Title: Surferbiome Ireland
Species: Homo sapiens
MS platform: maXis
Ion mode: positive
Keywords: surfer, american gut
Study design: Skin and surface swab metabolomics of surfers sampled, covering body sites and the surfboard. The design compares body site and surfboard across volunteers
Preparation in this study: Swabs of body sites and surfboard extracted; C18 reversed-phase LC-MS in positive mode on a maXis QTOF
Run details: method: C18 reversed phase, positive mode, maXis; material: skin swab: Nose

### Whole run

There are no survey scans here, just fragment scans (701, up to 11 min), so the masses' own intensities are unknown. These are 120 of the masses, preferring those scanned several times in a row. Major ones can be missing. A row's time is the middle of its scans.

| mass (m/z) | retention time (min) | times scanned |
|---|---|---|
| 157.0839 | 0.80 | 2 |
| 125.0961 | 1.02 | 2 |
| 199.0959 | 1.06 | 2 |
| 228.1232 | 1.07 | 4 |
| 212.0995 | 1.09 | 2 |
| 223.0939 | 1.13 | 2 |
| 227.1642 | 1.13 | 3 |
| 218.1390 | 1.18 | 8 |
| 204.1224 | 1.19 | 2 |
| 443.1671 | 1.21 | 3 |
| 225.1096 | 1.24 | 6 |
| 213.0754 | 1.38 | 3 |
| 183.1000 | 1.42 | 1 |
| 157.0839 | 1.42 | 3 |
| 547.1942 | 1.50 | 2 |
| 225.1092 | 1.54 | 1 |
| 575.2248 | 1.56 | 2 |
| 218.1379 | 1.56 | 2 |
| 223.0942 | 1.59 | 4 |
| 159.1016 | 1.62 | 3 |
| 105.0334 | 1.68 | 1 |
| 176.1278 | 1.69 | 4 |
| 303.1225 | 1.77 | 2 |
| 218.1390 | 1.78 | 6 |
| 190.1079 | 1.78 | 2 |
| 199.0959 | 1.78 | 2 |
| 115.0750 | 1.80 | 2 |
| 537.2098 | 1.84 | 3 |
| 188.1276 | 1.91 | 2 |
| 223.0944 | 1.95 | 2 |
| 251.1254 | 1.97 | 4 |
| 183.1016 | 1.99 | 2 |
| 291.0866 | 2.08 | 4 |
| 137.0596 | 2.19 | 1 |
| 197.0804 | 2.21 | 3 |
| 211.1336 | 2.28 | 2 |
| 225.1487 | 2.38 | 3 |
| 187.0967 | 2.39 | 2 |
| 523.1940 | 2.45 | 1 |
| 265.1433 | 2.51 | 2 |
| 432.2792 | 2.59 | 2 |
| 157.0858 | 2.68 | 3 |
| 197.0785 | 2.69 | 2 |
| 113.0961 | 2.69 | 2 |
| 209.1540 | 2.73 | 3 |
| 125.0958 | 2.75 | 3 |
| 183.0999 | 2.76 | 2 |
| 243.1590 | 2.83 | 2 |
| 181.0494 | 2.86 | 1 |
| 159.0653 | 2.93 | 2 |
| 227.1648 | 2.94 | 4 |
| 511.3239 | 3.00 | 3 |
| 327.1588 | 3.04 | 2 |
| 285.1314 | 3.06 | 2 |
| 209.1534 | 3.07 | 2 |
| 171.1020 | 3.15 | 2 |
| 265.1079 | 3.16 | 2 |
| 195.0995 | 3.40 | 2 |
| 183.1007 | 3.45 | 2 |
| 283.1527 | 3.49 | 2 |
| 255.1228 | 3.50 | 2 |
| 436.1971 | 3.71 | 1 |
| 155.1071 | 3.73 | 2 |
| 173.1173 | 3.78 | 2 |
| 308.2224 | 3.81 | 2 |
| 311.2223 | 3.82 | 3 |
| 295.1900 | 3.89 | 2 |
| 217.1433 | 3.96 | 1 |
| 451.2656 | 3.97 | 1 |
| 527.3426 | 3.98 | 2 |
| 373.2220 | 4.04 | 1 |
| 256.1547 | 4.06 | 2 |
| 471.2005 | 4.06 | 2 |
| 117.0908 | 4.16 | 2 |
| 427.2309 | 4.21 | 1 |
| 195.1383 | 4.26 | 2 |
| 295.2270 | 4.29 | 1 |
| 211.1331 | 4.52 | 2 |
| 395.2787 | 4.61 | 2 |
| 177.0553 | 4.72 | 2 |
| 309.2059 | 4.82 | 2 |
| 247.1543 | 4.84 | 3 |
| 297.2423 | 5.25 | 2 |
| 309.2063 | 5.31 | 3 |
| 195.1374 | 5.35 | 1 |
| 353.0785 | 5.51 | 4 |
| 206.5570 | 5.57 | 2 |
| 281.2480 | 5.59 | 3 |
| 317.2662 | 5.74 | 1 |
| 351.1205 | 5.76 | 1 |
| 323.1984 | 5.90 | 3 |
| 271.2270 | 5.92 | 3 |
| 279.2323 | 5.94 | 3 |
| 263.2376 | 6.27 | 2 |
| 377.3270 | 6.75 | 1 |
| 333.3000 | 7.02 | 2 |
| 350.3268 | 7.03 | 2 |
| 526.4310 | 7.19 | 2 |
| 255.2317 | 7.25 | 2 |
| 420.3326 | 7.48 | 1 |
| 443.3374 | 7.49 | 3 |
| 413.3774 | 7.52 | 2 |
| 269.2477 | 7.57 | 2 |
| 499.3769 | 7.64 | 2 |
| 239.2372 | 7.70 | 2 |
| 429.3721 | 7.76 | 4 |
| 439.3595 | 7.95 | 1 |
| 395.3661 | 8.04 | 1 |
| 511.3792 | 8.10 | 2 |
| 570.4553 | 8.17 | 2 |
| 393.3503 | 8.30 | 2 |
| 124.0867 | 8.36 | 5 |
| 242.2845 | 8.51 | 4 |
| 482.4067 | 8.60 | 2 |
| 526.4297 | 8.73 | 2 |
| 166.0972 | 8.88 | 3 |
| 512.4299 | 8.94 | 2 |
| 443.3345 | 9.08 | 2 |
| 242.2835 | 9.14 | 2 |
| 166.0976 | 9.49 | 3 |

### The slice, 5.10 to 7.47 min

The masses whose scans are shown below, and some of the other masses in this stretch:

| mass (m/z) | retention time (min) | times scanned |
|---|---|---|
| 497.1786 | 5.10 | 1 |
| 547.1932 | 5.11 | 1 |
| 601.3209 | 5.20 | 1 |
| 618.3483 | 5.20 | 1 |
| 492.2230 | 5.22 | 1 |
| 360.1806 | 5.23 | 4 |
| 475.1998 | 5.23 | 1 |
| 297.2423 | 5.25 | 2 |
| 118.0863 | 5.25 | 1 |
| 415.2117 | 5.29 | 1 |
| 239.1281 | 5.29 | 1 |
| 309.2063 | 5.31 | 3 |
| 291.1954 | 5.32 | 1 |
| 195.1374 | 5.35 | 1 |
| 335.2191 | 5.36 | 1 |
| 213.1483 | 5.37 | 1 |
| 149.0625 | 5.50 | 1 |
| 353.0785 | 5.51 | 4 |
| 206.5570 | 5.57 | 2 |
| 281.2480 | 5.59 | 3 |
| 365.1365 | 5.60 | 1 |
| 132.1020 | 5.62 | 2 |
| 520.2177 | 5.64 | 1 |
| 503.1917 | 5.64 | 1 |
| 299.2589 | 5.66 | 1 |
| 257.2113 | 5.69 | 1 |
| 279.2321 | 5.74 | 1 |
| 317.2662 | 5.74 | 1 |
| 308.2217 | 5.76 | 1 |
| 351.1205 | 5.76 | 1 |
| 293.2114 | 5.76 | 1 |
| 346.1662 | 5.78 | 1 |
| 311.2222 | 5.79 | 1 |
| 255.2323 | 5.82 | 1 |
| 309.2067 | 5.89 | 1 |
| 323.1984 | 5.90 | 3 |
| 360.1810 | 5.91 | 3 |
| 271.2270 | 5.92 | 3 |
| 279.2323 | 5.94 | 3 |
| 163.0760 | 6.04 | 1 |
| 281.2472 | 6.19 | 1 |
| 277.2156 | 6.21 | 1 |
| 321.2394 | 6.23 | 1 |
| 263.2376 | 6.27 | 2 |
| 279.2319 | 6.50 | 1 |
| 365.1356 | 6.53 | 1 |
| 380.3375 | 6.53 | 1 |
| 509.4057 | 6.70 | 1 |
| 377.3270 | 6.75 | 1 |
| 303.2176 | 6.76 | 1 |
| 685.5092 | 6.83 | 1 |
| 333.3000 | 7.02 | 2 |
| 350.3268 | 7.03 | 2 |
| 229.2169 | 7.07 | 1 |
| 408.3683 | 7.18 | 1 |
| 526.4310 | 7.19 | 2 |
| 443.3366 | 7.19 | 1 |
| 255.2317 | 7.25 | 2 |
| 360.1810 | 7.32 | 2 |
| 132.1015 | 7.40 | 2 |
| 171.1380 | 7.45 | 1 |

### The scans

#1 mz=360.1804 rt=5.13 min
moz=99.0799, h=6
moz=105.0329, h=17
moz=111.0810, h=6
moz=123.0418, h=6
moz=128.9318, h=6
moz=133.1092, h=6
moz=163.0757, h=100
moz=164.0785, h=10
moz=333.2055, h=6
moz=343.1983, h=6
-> The ion is C20H26NO5+.
Fragment ions: m/z 99.0799 C6H11O+ | m/z 105.0329 C7H5O+ | m/z 111.0810 C7H11O+ | m/z 163.0757 C10H11O2+

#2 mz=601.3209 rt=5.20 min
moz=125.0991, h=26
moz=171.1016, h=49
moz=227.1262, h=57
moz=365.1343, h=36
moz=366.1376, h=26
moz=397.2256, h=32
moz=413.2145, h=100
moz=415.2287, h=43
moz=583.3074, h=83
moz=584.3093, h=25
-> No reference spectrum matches. Formula: undetermined. Precursor loses H2O to 583.3074.

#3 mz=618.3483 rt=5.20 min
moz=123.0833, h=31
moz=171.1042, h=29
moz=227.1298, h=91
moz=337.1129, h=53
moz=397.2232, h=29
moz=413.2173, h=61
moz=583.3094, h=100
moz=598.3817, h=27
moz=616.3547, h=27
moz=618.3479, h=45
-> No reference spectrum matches. Formula: undetermined. Precursor loses H2O + NH3 to 583.3094.

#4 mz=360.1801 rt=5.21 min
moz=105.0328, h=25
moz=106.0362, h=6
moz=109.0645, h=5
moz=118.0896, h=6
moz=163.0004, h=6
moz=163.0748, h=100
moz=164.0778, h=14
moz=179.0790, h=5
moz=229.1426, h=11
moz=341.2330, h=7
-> Tentative composition C20H26NO5+.
Fragment ions: m/z 105.0328 C7H5O+ | m/z 109.0645 C7H9O+ | m/z 163.0748 C10H11O2+ | m/z 229.1426 C12H21O4+

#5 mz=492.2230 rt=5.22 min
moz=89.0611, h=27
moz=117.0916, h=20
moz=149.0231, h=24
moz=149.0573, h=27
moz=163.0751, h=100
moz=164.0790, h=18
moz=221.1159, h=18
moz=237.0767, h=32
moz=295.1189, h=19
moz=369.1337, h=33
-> C25H34NO9+; most likely C25H30O9 as [M+NH4]+. No structure assigned. A better scan would help confirm this.
Fragment ions: m/z 117.0916 C6H13O2+ | m/z 149.0231 C8H5O3+ | m/z 163.0751 C10H11O2+ | m/z 221.1159 C13H17O3+ | m/z 237.0767 C12H13O5+ | m/z 295.1189 C15H19O6+

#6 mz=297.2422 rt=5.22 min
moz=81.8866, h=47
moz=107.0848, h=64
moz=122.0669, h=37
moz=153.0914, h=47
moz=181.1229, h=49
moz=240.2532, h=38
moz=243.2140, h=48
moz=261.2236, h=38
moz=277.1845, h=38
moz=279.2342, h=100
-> The ion is C18H33O3+. A better scan would help confirm this. Some main peaks are unassigned, so the spectrum may be mixed.

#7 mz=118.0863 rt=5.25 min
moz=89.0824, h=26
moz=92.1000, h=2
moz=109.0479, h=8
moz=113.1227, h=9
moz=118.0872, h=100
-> Tentative composition C5H12NO2+. A better scan would help confirm this.

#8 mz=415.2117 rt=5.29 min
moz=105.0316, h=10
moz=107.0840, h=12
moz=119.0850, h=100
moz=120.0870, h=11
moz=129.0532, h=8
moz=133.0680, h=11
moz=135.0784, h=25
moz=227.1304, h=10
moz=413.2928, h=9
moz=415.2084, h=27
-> C24H31O6+; most likely C24H30O6 as [M+H]+. No structure assigned.
Fragment ions: m/z 119.0850 C9H11+ | m/z 415.2084 C24H31O6+ (precursor)

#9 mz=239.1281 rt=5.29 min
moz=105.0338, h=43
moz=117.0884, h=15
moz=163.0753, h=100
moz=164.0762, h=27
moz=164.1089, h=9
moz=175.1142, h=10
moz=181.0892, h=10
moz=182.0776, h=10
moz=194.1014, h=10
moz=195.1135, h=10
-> C13H19O4+; most likely C13H18O4 as [M+H]+. No structure assigned. Class: Benzene and substituted derivatives.
Fragment ions: m/z 105.0338 C7H5O+ | m/z 163.0753 C10H11O2+ (loss of C3H8O2)
Candidates for C13H18O4 [M+H]+, with the chance of each: 1-(2-hydroxypropoxy)propan-2-yl benzoate, CC(O)COCC(C)OC(=O)c1ccccc1 (0.37) | 1-(1-hydroxypropan-2-yloxy)propan-2-yl benzoate, CC(CO)OCC(C)OC(=O)c1ccccc1 (0.06) | something else (0.57)

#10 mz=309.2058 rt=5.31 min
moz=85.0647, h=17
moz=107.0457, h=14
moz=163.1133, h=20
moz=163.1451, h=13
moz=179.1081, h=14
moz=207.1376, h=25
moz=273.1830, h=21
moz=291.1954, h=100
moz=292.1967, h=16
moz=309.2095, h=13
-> The ion is C18H29O4+.
Fragment ions: m/z 85.0647 C5H9O+ | m/z 207.1376 C13H19O2+ | m/z 291.1954 C18H27O3+ (loss of H2O) | m/z 309.2095 C18H29O4+ (precursor)

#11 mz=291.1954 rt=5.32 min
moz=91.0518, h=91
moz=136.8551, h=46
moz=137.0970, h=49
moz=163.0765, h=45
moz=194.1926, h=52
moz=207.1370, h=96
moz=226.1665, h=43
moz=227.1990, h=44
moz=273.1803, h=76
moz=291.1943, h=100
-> Tentative composition C18H27O3+. Some main peaks are unassigned, so the spectrum may be mixed.

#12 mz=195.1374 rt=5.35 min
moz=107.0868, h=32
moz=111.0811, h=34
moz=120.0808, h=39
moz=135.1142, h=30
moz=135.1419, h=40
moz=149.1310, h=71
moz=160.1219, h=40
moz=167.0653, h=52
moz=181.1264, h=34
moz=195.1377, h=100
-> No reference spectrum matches. Formula: undetermined. Precursor loses CH2O2 to 149.1310. Low-mass fragments fit 120.0808 C8H10N+, 111.0811 C7H11O+. Possible markers: 120.0808 (phenylalanine immonium).

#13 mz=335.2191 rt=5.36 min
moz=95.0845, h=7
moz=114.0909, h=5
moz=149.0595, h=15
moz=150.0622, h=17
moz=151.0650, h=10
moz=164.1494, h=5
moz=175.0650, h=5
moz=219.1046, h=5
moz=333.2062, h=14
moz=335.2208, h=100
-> Tentative composition C18H32NaO4+. Another ion of the same compound would help confirm this.

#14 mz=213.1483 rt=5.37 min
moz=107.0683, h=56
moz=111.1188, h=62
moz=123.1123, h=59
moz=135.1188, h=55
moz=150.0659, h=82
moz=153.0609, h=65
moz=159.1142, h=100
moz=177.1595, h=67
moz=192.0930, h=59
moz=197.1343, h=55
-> Tentative composition C12H21O3+. Some main peaks are unassigned, so the spectrum may be mixed.

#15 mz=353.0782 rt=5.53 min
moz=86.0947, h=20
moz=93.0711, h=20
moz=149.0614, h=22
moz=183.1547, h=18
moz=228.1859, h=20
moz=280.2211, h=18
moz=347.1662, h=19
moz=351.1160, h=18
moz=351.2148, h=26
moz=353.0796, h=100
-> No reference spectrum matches. Formula: undetermined.

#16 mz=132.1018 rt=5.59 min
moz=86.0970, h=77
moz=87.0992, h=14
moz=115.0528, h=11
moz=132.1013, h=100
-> C6H14NO2+; most likely C6H13NO2 as [M+H]+. No structure assigned.
Fragment ions: m/z 86.0970 C5H12N+ (loss of CH2O2) | m/z 132.1013 C6H14NO2+ (precursor)
Candidates for C6H13NO2 [M+H]+, with the chance of each: Isoleucine, CCC(C)C(N)C(=O)O (0.26) | Leucine, CC(C)CC(N)C(=O)O (0.04) | something else (0.70)

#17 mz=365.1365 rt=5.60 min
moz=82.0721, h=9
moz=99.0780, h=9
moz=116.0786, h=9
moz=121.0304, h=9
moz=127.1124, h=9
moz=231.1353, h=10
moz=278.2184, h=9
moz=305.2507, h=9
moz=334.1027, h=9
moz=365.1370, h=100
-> Tentative composition C20H22NaO5+. Another ion of the same compound would help confirm this.

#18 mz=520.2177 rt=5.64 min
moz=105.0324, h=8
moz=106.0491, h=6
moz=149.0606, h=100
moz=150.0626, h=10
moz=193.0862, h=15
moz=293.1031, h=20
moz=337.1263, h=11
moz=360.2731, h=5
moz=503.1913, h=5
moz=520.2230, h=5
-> C26H34NO10+; most likely C26H30O10 as [M+NH4]+. No structure assigned. Class: Benzene and substituted derivatives.
Fragment ions: m/z 149.0606 C9H9O2+ | m/z 193.0862 C11H13O3+ | m/z 293.1031 C15H17O6+ | m/z 337.1263 C17H21O7+ | m/z 503.1913 C26H31O10+ (loss of NH3) | m/z 520.2230 C26H34NO10+ (precursor)
Candidates for C26H30O10 [M+NH4]+, with the chance of each: O=C(CCC(=O)OCCOCCOC(=O)c1ccccc1)OCCOCCOC(=O)c1ccccc1 (in silico) (0.23) | something else (0.77)

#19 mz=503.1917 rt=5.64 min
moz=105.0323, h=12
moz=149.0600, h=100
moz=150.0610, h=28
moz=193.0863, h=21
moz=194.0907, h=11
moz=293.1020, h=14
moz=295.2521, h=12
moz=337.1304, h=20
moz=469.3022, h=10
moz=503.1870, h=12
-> Comes out with scan 18, and together they fit one molecule, C26H30O10, as [M+NH4]+ there and [M+H]+ here. The ion is then C26H31O10+.
Fragment ions: m/z 149.0600 C9H9O2+ | m/z 193.0863 C11H13O3+ | m/z 293.1020 C15H17O6+ | m/z 503.1870 C26H31O10+ (precursor)
Candidates for C26H30O10 [M+H]+, with the chance of each: O=C(CCC(=O)OCCOCCOC(=O)c1ccccc1)OCCOCCOC(=O)c1ccccc1 (in silico) (0.20) | something else (0.80)

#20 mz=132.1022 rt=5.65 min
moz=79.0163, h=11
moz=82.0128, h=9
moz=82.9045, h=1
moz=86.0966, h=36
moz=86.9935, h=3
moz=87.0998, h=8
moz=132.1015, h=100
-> C6H14NO2+; most likely C6H13NO2 as [M+H]+. No structure assigned.
Fragment ions: m/z 86.0966 C5H12N+ (loss of CH2O2) | m/z 132.1015 C6H14NO2+ (precursor)
Candidates for C6H13NO2 [M+H]+, with the chance of each: Leucine, CC(C)CC(N)C(=O)O (0.26) | Isoleucine, CCC(C)C(N)C(=O)O (0.04) | something else (0.70)

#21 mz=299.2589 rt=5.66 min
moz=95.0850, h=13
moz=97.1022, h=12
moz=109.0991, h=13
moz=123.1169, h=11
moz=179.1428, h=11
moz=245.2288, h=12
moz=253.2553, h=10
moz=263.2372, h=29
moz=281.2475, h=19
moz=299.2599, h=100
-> The ion is C18H35O3+.
Fragment ions: m/z 95.0850 C7H11+ | m/z 97.1022 C7H13+ | m/z 123.1169 C9H15+ | m/z 263.2372 C18H31O+ (loss of 2 H2O) | m/z 281.2475 C18H33O2+ (loss of H2O) | m/z 299.2599 C18H35O3+ (precursor)

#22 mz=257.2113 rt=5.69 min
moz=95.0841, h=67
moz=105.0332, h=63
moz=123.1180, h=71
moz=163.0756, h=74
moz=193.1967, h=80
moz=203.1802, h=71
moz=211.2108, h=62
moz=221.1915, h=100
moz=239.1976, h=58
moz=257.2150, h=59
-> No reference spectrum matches. Formula: undetermined. Precursor loses 3 H2O to 203.1802.

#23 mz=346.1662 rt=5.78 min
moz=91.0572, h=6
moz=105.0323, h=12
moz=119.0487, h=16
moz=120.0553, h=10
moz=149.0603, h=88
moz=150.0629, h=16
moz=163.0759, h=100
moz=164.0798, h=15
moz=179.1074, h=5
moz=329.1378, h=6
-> C19H24NO5+; most likely C19H20O5 as [M+NH4]+. No structure assigned.
Fragment ions: m/z 119.0487 C8H7O+ | m/z 149.0603 C9H9O2+ | m/z 163.0759 C10H11O2+ | m/z 179.1074 C11H15O2+ | m/z 329.1378 C19H21O5+ (loss of NH3)
Candidates for C19H20O5 [M+NH4]+, with the chance of each: 2-(2-benzoyloxyethoxy)ethyl 4-methylbenzoate, Cc1ccc(C(=O)OCCOCCOC(=O)c2ccccc2)cc1 (0.40) | something else (0.60)

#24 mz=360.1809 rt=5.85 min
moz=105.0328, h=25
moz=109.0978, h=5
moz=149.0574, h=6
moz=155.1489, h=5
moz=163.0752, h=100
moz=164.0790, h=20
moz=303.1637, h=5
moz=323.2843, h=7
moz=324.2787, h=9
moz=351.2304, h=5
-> The ion is C20H26NO5+.
Fragment ions: m/z 105.0328 C7H5O+ | m/z 163.0752 C10H11O2+

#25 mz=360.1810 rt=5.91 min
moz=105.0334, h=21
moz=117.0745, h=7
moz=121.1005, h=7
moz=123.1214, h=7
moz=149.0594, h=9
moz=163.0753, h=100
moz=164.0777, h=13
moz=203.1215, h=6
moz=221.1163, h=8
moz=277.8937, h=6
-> The ion is C20H26NO5+.
Fragment ions: m/z 105.0334 C7H5O+ | m/z 121.1005 C9H13+ | m/z 149.0594 C9H9O2+ | m/z 163.0753 C10H11O2+ | m/z 221.1163 C13H17O3+

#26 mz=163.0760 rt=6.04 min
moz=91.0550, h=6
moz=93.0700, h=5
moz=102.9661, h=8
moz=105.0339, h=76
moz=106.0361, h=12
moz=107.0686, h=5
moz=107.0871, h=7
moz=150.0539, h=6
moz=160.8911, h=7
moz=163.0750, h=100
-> The ion is C10H11O2+. May be an in-source fragment.
Fragment ions: m/z 91.0550 C7H7+ (loss of C3H4O2) | m/z 93.0700 C7H9+ (loss of C3H2O2) | m/z 105.0339 C7H5O+ (loss of C3H6O) | m/z 163.0750 C10H11O2+ (precursor)

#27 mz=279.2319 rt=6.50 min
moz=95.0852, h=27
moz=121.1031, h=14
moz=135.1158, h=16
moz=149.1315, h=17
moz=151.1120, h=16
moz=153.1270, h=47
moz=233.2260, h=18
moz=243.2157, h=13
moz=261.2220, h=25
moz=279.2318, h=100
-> The ion is C18H31O2+.
Fragment ions: m/z 95.0852 C7H11+ | m/z 149.1315 C11H17+ | m/z 151.1120 C10H15O+ | m/z 153.1270 C10H17O+ | m/z 233.2260 C17H29+ (loss of CH2O2) | m/z 261.2220 C18H29O+ (loss of H2O) | m/z 279.2318 C18H31O2+ (precursor)

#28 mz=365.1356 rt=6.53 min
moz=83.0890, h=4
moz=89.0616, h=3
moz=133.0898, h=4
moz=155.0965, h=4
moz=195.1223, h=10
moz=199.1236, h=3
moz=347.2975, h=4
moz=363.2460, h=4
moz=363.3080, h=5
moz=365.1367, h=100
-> The ion is C20H22NaO5+. Another ion of the same compound would help confirm this.

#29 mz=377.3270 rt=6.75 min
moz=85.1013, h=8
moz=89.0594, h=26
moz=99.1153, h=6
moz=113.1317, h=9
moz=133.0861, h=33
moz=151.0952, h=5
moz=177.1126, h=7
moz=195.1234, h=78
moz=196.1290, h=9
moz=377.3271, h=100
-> C21H45O5+; most likely C21H44O5 as [M+H]+. No structure assigned. Class: Organooxygen compounds.
Fragment ions: m/z 85.1013 C6H13+ | m/z 113.1317 C8H17+ | m/z 195.1234 C8H19O5+ | m/z 377.3271 C21H45O5+ (precursor)
Candidates for C21H44O5 [M+H]+, with the chance of each: 2-[2-[2-(2-tridecoxyethoxy)ethoxy]ethoxy]ethanol, CCCCCCCCCCCCCOCCOCCOCCOCCO (0.43) | 2-[2-[2-[2-(11-methyldodecoxy)ethoxy]ethoxy]ethoxy]ethanol, CC(C)CCCCCCCCCCOCCOCCOCCOCCO (0.05) | something else (0.52)

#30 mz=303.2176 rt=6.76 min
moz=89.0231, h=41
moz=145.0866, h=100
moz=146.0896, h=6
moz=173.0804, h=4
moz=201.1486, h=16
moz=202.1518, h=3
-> C16H31O5+; most likely C16H30O5 as [M+H]+. No structure assigned.
Fragment ions: m/z 89.0231 C3H5O3+ | m/z 145.0866 C7H13O3+ | m/z 173.0804 C8H13O4+ | m/z 201.1486 C11H21O3+
Candidates for C16H30O5 [M+H]+, with the chance of each: dibutyl 2-butoxybutanedioate, CCCCOC(=O)CC(OCCCC)C(=O)OCCCC (0.50) | bis(2-methylpropyl) 2-(2-methylpropoxy)butanedioate, CC(C)COC(=O)CC(OCC(C)C)C(=O)OCC(C)C (0.15) | something else (0.35)

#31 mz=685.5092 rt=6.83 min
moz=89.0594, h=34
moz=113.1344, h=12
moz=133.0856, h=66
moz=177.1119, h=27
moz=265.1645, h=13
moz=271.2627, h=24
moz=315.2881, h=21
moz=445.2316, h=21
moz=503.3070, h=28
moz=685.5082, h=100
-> Tentative composition C35H73O12+.
Fragment ions: m/z 89.0594 C4H9O2+ | m/z 133.0856 C6H13O3+ | m/z 177.1119 C8H17O4+ | m/z 265.1645 C12H25O6+ | m/z 271.2627 C17H35O2+ | m/z 315.2881 C19H39O3+ | m/z 503.3070 C22H47O12+ | m/z 685.5082 C35H73O12+ (precursor)
Candidates for C35H72O12 [M+H]+, with the chance of each: CCCCCCCCCCCCCOCCOCCOCCOCCOCCOCCOCCOCCOCCOCCOCCO (0.41) | something else (0.59)

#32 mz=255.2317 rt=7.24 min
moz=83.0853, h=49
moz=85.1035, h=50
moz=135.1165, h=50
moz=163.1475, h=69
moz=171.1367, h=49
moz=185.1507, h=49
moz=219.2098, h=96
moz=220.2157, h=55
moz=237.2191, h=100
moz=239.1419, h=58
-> The ion is C16H31O2+.

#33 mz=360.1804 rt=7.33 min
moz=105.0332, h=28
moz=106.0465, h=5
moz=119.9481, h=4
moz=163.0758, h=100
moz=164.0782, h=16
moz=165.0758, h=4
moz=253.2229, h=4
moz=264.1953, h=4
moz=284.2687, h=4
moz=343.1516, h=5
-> The ion is C20H26NO5+.
Fragment ions: m/z 105.0332 C7H5O+ | m/z 163.0758 C10H11O2+ | m/z 165.0758 C6H13O5+

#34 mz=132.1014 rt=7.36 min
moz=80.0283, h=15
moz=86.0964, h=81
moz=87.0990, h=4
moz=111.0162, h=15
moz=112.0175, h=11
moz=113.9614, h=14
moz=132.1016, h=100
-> [M+H]+ of C6H13NO2; a weak lead is Leucine, CC(C)CC(N)C(=O)O or something close to it. Class: Carboxylic acids and derivatives. A better scan would help confirm this.
Fragment ions: m/z 86.0964 C5H12N+ (loss of CH2O2) | m/z 132.1016 C6H14NO2+ (precursor)

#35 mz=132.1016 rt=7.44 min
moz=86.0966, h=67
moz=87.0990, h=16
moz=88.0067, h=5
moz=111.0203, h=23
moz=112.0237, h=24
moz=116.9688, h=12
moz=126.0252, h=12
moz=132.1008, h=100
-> C6H14NO2+; most likely C6H13NO2 as [M+H]+. No structure assigned.

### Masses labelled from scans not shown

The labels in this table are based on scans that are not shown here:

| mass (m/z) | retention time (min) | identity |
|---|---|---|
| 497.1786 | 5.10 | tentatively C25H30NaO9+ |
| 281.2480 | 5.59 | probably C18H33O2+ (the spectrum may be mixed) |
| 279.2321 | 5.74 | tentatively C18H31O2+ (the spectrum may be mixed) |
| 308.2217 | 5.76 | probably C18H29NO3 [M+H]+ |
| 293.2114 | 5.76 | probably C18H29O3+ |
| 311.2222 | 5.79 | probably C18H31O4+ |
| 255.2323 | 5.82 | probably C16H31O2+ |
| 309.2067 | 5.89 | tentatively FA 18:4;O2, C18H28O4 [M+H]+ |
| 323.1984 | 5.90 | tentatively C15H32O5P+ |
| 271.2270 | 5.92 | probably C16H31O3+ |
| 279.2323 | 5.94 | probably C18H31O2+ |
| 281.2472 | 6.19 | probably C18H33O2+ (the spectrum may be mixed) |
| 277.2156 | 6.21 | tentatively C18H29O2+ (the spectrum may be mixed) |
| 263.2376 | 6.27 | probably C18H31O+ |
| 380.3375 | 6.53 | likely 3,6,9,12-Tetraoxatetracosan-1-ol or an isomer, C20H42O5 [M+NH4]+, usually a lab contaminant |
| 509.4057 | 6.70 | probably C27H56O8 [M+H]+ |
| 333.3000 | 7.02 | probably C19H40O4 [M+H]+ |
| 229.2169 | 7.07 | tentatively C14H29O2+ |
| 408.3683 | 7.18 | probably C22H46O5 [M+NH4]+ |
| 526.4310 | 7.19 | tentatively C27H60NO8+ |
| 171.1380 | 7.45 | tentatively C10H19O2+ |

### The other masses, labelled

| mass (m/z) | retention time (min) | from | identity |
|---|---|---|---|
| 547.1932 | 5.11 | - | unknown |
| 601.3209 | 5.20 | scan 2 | unknown |
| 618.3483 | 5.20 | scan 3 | unknown |
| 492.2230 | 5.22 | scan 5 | probably C25H30O9 [M+NH4]+ |
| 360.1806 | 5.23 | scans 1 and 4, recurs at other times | C20H26NO5+ (perhaps background, or a peak's tail) |
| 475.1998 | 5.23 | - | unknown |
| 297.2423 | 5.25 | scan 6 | probably C18H33O3+ (the spectrum may be mixed) |
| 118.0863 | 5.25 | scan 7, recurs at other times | tentatively C5H12NO2+ (perhaps background, or a peak's tail) |
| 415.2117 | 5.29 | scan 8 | probably C24H30O6 [M+H]+ |
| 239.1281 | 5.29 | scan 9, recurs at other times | probably C13H18O4 [M+H]+ (perhaps background, or a peak's tail) |
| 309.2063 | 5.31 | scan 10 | C18H29O4+ |
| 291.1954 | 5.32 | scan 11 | tentatively C18H27O3+ (the spectrum may be mixed) |
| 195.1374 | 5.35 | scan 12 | unknown |
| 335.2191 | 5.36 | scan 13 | tentatively C18H32NaO4+ |
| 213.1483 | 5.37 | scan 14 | tentatively C12H21O3+ (the spectrum may be mixed) |
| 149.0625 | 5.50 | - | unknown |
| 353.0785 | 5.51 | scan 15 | unknown |
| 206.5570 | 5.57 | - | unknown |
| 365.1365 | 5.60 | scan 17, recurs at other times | tentatively C20H22NaO5+ (perhaps background, or a peak's tail) |
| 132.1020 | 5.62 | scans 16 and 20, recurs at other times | probably C6H13NO2 [M+H]+ (perhaps background, or a peak's tail) |
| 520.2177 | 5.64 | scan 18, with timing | probably [M+NH4]+ of the molecule that gives 503.1917 (C26H30O10) |
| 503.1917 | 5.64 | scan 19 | probably C26H30O10 [M+H]+ |
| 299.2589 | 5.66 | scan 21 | C18H35O3+ |
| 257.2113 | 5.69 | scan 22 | unknown |
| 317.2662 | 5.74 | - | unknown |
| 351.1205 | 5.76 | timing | probably [M+Na]+ of the molecule that gives 346.1662 (C19H20O5) |
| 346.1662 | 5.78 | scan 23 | probably C19H20O5 [M+NH4]+ |
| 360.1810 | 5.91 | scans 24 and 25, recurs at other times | C20H26NO5+ (perhaps background, or a peak's tail) |
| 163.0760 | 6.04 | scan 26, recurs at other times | C10H11O2+ (perhaps background, or a peak's tail) |
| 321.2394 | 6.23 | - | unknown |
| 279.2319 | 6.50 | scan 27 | C18H31O2+ |
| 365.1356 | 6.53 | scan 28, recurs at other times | probably C20H22NaO5+ (perhaps background, or a peak's tail) |
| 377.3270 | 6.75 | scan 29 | probably C21H44O5 [M+H]+ |
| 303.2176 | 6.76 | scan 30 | probably C16H30O5 [M+H]+ |
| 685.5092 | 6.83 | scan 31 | tentatively C35H73O12+ |
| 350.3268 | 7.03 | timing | probably [M+NH4]+ of the molecule that gives 333.3000 (C19H40O4) |
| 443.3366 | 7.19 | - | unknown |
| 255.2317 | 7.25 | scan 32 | probably C16H31O2+ |
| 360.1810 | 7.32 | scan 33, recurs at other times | C20H26NO5+ (perhaps background, or a peak's tail) |
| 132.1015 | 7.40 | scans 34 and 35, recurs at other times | tentatively Leucine or an isomer, C6H13NO2 [M+H]+ (perhaps background, or a peak's tail) |

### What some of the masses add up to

- At 5.64 min, 2 masses probably come from one molecule, C26H30O10: 503.1917 [M+H]+ and 520.2177 [M+NH4]+.
- At 5.78 min, 2 masses probably come from one molecule, C19H20O5: 346.1662 [M+NH4]+ and 351.1205 [M+Na]+.
- At 7.02 min, 2 masses probably come from one molecule, C19H40O4: 333.3000 [M+H]+ and 350.3268 [M+NH4]+.